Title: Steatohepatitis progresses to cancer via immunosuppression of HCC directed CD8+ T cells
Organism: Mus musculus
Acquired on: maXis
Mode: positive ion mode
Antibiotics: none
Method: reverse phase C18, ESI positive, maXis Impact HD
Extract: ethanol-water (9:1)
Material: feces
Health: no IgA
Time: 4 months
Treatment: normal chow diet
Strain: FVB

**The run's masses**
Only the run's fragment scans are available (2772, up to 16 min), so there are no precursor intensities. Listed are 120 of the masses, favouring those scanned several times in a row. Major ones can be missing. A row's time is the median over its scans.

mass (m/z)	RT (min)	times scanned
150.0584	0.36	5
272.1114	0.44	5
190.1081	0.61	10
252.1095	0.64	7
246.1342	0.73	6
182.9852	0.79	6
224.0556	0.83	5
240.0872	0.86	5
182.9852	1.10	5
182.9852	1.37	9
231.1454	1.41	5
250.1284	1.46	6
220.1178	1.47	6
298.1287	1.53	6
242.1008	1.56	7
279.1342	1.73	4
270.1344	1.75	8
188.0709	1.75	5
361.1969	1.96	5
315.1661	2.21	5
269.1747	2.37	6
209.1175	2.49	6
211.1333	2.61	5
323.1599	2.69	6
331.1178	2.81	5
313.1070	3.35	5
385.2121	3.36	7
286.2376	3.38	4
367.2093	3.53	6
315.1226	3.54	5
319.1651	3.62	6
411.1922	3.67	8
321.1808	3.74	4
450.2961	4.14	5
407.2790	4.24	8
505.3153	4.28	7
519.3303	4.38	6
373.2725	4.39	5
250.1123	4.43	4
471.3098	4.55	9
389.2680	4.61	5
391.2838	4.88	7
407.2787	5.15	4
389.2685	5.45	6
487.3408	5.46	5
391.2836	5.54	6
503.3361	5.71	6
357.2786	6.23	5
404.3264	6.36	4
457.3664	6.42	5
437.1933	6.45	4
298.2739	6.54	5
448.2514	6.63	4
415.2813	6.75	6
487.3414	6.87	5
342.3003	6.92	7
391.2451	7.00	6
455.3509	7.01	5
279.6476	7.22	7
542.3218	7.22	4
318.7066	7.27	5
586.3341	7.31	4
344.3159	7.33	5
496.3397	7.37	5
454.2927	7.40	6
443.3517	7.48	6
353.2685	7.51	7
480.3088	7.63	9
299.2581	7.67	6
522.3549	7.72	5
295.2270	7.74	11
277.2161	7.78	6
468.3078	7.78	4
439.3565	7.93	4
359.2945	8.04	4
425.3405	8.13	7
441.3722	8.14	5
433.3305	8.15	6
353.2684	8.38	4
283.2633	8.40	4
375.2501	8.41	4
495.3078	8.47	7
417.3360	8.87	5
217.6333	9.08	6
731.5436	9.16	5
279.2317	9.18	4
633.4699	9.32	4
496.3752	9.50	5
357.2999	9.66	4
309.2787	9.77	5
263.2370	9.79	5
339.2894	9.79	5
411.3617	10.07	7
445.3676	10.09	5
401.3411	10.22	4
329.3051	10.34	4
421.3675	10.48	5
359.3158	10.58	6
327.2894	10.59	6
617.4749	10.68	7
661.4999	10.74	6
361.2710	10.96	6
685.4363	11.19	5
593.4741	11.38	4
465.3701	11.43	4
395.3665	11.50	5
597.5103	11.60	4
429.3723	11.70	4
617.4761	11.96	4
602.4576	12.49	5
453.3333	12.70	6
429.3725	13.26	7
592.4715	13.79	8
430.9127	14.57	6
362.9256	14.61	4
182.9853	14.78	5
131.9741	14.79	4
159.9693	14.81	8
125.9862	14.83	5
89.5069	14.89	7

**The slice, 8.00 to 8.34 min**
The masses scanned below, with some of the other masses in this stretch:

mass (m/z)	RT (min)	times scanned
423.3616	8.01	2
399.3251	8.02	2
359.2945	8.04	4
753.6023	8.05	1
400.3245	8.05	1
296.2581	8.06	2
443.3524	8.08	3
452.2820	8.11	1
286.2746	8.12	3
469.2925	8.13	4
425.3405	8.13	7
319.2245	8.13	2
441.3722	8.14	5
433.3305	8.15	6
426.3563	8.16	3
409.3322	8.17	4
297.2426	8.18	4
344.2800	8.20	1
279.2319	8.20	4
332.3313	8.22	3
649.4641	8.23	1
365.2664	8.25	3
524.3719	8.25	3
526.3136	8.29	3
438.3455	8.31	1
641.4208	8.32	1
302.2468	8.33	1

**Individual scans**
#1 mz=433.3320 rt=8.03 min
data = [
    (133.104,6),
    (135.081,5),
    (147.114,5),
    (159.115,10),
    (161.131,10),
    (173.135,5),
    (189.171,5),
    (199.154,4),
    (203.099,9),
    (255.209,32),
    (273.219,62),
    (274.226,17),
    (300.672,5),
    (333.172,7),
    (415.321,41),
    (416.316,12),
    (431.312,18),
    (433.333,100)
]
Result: Ion C27H45O4+, likely [M+H]+ of C27H44O4; structure open.
Candidates for C27H44O4 [M+H]+, with the chance of each:
CC1COC(C2(O)OC3CC4C5CCC6CC(O)CCC6(C)C5CCC4(C)C3C2C)C1, p=0.15
CC1COC2(OC3CC4C5CCC6CC(O)CCC6(C)C5CCC4(C)C3C2C)C1CO, p=0.10
CC1COC2(OC3CC4C5CCC6CC(O)CCC6(C)C5CCC4(C)C3C2C)C(O)C1, p=0.06
Barbourgenin, CC1C2C(CC3C4CCC5CC(O)CCC5(C)C4CCC32C)OC12CCC(CO)CO2, p=0.04
not listed, p=0.65
Peaks:
135.081 C9H11O+
255.209 C19H27+ (C8H18O4 lost)
273.219 C19H29O+ (C8H16O3 lost)
415.321 C27H43O3+ (H2O lost)
433.333 C27H45O4+ (precursor)

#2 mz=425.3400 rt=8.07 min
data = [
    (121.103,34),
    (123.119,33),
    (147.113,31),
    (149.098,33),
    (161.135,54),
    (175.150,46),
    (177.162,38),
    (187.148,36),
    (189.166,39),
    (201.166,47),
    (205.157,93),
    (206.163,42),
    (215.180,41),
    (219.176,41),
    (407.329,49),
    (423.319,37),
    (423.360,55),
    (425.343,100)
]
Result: Tentative composition C29H45O2+. This scan alone may not settle the call.

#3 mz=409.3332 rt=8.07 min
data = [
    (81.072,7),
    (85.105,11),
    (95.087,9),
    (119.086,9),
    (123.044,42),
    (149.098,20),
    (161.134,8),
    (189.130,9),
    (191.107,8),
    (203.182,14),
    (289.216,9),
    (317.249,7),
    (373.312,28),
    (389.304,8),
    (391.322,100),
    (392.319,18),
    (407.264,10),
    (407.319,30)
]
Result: Ion C25H45O4+, likely [M+H]+ of C25H44O4; structure open. Class: Fatty Acyls. This scan alone may not settle the call.
Peaks:
119.086 C9H11+
123.044 C7H7O2+
191.107 C12H15O2+
391.322 C25H43O3+ (H2O lost)

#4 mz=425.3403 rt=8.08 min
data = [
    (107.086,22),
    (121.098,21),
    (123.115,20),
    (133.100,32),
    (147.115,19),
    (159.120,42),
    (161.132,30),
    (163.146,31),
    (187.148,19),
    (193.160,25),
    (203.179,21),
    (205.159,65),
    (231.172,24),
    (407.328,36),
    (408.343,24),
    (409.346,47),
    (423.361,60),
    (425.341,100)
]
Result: Ion formula C29H45O2+; adduct and structure open.

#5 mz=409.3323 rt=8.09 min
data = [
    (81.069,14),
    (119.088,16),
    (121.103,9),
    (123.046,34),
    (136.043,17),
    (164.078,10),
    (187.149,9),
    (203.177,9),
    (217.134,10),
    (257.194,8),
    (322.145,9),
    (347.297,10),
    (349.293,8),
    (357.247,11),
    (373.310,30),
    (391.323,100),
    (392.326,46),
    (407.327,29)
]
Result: Tentative composition C25H45O4+.

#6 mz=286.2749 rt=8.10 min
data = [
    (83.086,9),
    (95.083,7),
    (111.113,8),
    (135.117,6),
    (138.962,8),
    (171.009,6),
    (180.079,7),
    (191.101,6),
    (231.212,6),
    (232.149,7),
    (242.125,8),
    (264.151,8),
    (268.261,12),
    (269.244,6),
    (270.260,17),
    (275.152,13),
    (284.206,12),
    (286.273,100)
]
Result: Tentative composition C17H36NO2+.

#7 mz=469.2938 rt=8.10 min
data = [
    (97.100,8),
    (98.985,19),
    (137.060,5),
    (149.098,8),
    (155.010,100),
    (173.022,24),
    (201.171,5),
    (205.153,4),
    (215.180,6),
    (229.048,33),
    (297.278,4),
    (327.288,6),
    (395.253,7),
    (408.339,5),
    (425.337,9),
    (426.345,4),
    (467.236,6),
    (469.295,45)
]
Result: Tentatively the lipid LPG O-16:1 (C22H45O8P, [M+H]+).
Peaks:
98.985 H4O4P+
137.060 C8H9O2+
155.010 C3H8O5P+
215.180 C16H23+
229.048 C6H14O7P+
297.278 C19H37O2+ (C3H9O6P lost)
327.288 C20H39O3+ (C2H7O5P lost)
395.253 C19H40O6P+ (C3H6O2 lost)
469.295 C22H46O8P+ (precursor)

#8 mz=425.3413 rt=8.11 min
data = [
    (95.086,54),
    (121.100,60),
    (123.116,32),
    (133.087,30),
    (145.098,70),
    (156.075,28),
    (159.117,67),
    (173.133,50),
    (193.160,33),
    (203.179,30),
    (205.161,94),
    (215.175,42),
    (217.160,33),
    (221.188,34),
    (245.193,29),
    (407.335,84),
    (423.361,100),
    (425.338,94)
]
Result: Tentative composition C29H45O2+.

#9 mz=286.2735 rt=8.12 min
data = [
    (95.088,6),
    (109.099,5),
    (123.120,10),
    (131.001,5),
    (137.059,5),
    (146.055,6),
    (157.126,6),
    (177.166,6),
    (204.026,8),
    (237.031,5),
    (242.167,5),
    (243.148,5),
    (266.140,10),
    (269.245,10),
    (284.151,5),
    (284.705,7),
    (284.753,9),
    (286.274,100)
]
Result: Tentative composition C17H36NO2+.

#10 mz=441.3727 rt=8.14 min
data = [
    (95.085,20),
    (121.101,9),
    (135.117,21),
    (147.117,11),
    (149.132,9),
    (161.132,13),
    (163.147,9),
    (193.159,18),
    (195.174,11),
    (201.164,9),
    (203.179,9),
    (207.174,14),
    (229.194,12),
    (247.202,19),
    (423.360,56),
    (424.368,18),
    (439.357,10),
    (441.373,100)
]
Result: Tentatively Soyaspongenol C, CC1(C)C=CC2(C)CCC3(C)C(=CCC4C5(C)CCC(O)C(C)(CO)C5CCC43C)C2C1 or a related isomer (C30H48O2, [M+H]+). Class: Prenol lipids.
Candidates for C30H48O2 [M+H]+, with the chance of each:
Soyaspongenol C, CC1(C)C=CC2(C)CCC3(C)C(=CCC4C5(C)CCC(O)C(C)(CO)C5CCC43C)C2C1, p=0.27
CC1(C)CCC23CCC4(C)C(CCC5C6(C)CC(=O)CC(C)(C)C6CCC54C)C2C1OC3, p=0.11
allobetulone, CC1(C)CCC23CCC4(C)C(CCC5C6(C)CCC(=O)C(C)(C)C6CCC54C)C2C1OC3, p=0.08
not listed, p=0.54
Peaks:
95.085 C7H11+
121.101 C9H13+
135.117 C10H15+
147.117 C11H15+
149.132 C11H17+
161.132 C12H17+
193.159 C13H21O+
195.174 C13H23O+
201.164 C15H21+
203.179 C15H23+
207.174 C14H23O+
229.194 C17H25+
423.360 C30H47O+ (H2O lost)
424.368 C30H48O+•
441.373 C30H49O2+ (precursor)

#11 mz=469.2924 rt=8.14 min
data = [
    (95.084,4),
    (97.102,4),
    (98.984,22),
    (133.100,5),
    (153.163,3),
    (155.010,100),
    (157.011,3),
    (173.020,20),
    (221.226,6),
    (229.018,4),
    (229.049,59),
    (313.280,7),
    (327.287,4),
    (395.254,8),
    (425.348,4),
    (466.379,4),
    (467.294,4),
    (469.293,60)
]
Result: Likely the lipid LPG O-16:1 (C22H45O8P, [M+H]+).
Peaks:
98.984 H4O4P+
133.100 C10H13+
155.010 C3H8O5P+
173.020 C3H10O6P+
221.226 C16H29+
327.287 C20H39O3+ (C2H7O5P lost)
395.254 C19H40O6P+ (C3H6O2 lost)
469.293 C22H46O8P+ (precursor)

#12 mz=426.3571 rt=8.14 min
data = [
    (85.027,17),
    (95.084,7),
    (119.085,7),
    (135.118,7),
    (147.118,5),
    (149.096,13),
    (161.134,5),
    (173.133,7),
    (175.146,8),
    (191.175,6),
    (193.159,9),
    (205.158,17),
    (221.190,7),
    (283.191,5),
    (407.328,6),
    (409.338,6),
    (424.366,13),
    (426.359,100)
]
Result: Tentative composition C25H48NO4+.

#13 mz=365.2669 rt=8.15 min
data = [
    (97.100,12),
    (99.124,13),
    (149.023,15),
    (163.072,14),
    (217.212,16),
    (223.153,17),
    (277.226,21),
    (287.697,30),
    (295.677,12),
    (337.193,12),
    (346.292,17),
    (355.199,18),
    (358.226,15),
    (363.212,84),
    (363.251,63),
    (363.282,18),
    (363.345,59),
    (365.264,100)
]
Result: Tentative composition C20H38NaO4+. Another ion of the same compound would help confirm this. Much of the strong signal is not assigned to this ion.

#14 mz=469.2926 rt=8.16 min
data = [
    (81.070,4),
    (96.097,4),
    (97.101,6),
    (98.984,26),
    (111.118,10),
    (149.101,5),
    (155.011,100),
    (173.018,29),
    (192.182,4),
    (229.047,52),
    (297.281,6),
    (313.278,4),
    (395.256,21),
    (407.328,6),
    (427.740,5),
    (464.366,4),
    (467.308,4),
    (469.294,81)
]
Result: Tentative composition C22H46O8P+. This scan alone may not settle the call.
Peaks:
81.070 C6H9+
97.101 C7H13+
98.984 H4O4P+
155.011 C3H8O5P+
229.047 C6H14O7P+
395.256 C19H40O6P+ (C3H6O2 lost)
469.294 C22H46O8P+ (precursor)

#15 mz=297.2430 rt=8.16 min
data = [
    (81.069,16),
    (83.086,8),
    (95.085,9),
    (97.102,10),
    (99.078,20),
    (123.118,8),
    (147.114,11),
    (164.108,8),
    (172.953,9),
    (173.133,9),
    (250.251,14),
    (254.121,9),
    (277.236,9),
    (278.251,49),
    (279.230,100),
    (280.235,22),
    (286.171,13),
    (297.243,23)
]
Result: Ion formula C18H33O3+; adduct and structure open.

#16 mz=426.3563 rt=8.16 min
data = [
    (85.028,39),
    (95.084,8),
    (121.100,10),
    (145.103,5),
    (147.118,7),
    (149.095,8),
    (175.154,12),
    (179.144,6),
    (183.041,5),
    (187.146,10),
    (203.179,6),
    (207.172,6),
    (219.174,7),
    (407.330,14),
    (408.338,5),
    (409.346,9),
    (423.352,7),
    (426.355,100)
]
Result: Ion formula C25H48NO4+; adduct and structure open. This scan alone may not settle the call.

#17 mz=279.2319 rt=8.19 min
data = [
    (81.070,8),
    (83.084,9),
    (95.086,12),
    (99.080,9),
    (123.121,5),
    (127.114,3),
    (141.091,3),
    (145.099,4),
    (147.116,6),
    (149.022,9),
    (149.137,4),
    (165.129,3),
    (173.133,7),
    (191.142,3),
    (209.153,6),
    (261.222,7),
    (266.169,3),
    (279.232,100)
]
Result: Ion formula C18H31O2+; adduct and structure open.

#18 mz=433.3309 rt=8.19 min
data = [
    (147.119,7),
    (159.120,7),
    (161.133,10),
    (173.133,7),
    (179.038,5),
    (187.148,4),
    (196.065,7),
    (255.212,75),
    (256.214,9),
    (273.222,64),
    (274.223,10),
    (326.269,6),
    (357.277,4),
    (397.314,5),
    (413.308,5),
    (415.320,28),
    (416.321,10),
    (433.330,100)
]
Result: Ion formula C27H45O4+; adduct and structure open. This scan alone may not settle the call.

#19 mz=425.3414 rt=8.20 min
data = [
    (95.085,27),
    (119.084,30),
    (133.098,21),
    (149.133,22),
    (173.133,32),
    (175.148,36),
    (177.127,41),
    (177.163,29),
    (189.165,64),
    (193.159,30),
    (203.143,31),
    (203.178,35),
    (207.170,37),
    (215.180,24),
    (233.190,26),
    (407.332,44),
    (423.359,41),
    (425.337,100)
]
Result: Neutral losses: H2O to 407.332. Fragments with one fitting formula: 173.133 C13H17+, 95.085 C7H11+. No formula scored well. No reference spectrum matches.

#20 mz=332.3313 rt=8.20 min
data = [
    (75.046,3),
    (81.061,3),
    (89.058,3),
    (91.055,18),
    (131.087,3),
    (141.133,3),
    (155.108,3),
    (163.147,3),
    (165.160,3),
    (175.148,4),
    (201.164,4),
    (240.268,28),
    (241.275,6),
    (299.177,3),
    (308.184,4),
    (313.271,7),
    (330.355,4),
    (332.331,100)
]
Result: Tentatively Benzyl-dimethyl-tetradecylammonium, CCCCCCCCCCCCCC[N+](C)(C)Cc1ccccc1 or a related isomer (C23H42N, [M]+). Class: Benzene and substituted derivatives.
Peaks:
91.055 C7H7+
175.148 C13H19+ (C10H23N lost)
240.268 C16H34N+ (C7H8 lost)
332.331 C23H42N+ (precursor)

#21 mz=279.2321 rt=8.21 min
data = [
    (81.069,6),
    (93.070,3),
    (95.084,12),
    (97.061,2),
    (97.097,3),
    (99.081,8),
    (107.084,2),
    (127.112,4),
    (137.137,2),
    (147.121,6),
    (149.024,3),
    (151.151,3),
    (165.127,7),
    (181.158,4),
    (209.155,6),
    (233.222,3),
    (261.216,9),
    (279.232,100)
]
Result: Ion formula C18H31O2+; adduct and structure open.

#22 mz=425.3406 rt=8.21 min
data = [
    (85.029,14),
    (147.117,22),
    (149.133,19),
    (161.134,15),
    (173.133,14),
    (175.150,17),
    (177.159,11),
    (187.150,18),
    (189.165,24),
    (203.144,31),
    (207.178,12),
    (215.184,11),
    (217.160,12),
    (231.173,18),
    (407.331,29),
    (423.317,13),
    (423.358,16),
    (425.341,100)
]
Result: Ion formula C29H45O2+; adduct and structure open. This scan alone may not settle the call.

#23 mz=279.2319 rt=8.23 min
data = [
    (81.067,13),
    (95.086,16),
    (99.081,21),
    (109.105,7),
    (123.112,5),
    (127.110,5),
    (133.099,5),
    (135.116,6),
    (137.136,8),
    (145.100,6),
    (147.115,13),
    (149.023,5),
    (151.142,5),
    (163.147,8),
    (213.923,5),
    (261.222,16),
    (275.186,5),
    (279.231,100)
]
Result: Ion formula C18H31O2+; adduct and structure open.

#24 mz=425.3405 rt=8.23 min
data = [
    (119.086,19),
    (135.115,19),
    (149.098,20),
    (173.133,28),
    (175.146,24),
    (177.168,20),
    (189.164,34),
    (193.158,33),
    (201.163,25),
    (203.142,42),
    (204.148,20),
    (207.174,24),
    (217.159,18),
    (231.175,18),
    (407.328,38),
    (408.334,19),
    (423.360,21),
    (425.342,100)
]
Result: Ion formula C29H45O2+; adduct and structure open. This scan alone may not settle the call.

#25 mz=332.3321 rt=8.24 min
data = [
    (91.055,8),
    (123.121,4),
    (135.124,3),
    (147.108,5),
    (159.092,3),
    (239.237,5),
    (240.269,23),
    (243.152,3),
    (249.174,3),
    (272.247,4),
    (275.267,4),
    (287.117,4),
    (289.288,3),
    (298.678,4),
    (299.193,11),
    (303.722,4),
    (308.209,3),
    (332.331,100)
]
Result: Tentative composition C23H42N+.

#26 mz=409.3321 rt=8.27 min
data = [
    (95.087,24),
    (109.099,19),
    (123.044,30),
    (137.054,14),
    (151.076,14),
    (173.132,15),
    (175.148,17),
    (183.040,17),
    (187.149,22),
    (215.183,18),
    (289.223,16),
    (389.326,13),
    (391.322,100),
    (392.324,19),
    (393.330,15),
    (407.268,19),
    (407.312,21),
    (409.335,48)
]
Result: Tentative composition C25H45O4+.

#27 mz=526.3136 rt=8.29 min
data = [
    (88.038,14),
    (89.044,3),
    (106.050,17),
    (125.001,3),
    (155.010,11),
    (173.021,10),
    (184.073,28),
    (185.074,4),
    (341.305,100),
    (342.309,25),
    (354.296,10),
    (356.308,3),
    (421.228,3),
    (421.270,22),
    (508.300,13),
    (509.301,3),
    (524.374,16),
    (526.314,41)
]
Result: Tentatively the lipid LPS 18:0 (C24H48NO9P, [M+H]+).
Peaks:
88.038 C3H6NO2+
106.050 C3H8NO3+
155.010 C3H8O5P+
173.021 C3H10O6P+
184.073 C5H15NO4P+
341.305 C21H41O3+ (C3H8NO6P lost)
421.270 C21H42O6P+ (C3H7NO3 lost)
508.300 C24H47NO8P+ (H2O lost)
526.314 C24H49NO9P+ (precursor)

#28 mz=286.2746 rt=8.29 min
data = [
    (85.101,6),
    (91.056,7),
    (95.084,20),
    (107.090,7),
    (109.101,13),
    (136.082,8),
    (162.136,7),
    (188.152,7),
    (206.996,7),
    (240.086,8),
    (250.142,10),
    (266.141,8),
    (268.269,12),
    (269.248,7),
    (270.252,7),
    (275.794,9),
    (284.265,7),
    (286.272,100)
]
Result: Tentative composition C17H36NO2+.

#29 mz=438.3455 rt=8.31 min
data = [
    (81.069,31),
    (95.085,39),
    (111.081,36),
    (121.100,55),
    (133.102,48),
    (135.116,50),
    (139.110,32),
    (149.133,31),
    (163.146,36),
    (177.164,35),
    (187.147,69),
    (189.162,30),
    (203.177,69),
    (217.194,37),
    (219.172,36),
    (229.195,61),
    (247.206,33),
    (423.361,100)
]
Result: Fragments with one fitting formula: 135.116 C10H15+, 133.102 C10H13+, 121.100 C9H13+, 95.085 C7H11+, 81.069 C6H9+. No formula scored well. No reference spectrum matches.

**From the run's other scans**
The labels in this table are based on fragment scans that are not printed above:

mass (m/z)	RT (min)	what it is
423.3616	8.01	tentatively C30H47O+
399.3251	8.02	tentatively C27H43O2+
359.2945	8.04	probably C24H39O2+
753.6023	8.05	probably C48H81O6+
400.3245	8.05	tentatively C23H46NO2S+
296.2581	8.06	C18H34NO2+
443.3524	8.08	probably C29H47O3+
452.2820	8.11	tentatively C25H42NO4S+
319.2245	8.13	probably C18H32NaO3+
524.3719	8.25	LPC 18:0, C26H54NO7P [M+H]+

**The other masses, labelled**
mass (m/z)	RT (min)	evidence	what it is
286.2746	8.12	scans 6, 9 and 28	tentatively C17H36NO2+
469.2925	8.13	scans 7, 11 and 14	likely LPG O-16:1, C22H45O8P [M+H]+
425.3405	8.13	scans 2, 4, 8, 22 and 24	tentatively C29H45O2+
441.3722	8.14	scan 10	tentatively Soyaspongenol C or an isomer, C30H48O2 [M+H]+
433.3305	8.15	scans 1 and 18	probably C27H44O4 [M+H]+
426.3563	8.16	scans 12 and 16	tentatively C25H48NO4+
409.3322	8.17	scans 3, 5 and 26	probably C25H44O4 [M+H]+
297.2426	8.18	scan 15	probably C18H33O3+
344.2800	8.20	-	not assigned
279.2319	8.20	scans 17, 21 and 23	probably C18H31O2+
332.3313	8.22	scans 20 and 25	tentatively Benzyl-dimethyl-tetradecylammonium or an isomer, C23H42N [M]+, usually a lab contaminant
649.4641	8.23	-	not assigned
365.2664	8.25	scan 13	tentatively C20H38NaO4+ (the spectrum may be mixed)
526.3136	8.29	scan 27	tentatively LPS 18:0, C24H48NO9P [M+H]+
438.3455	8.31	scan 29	not assigned
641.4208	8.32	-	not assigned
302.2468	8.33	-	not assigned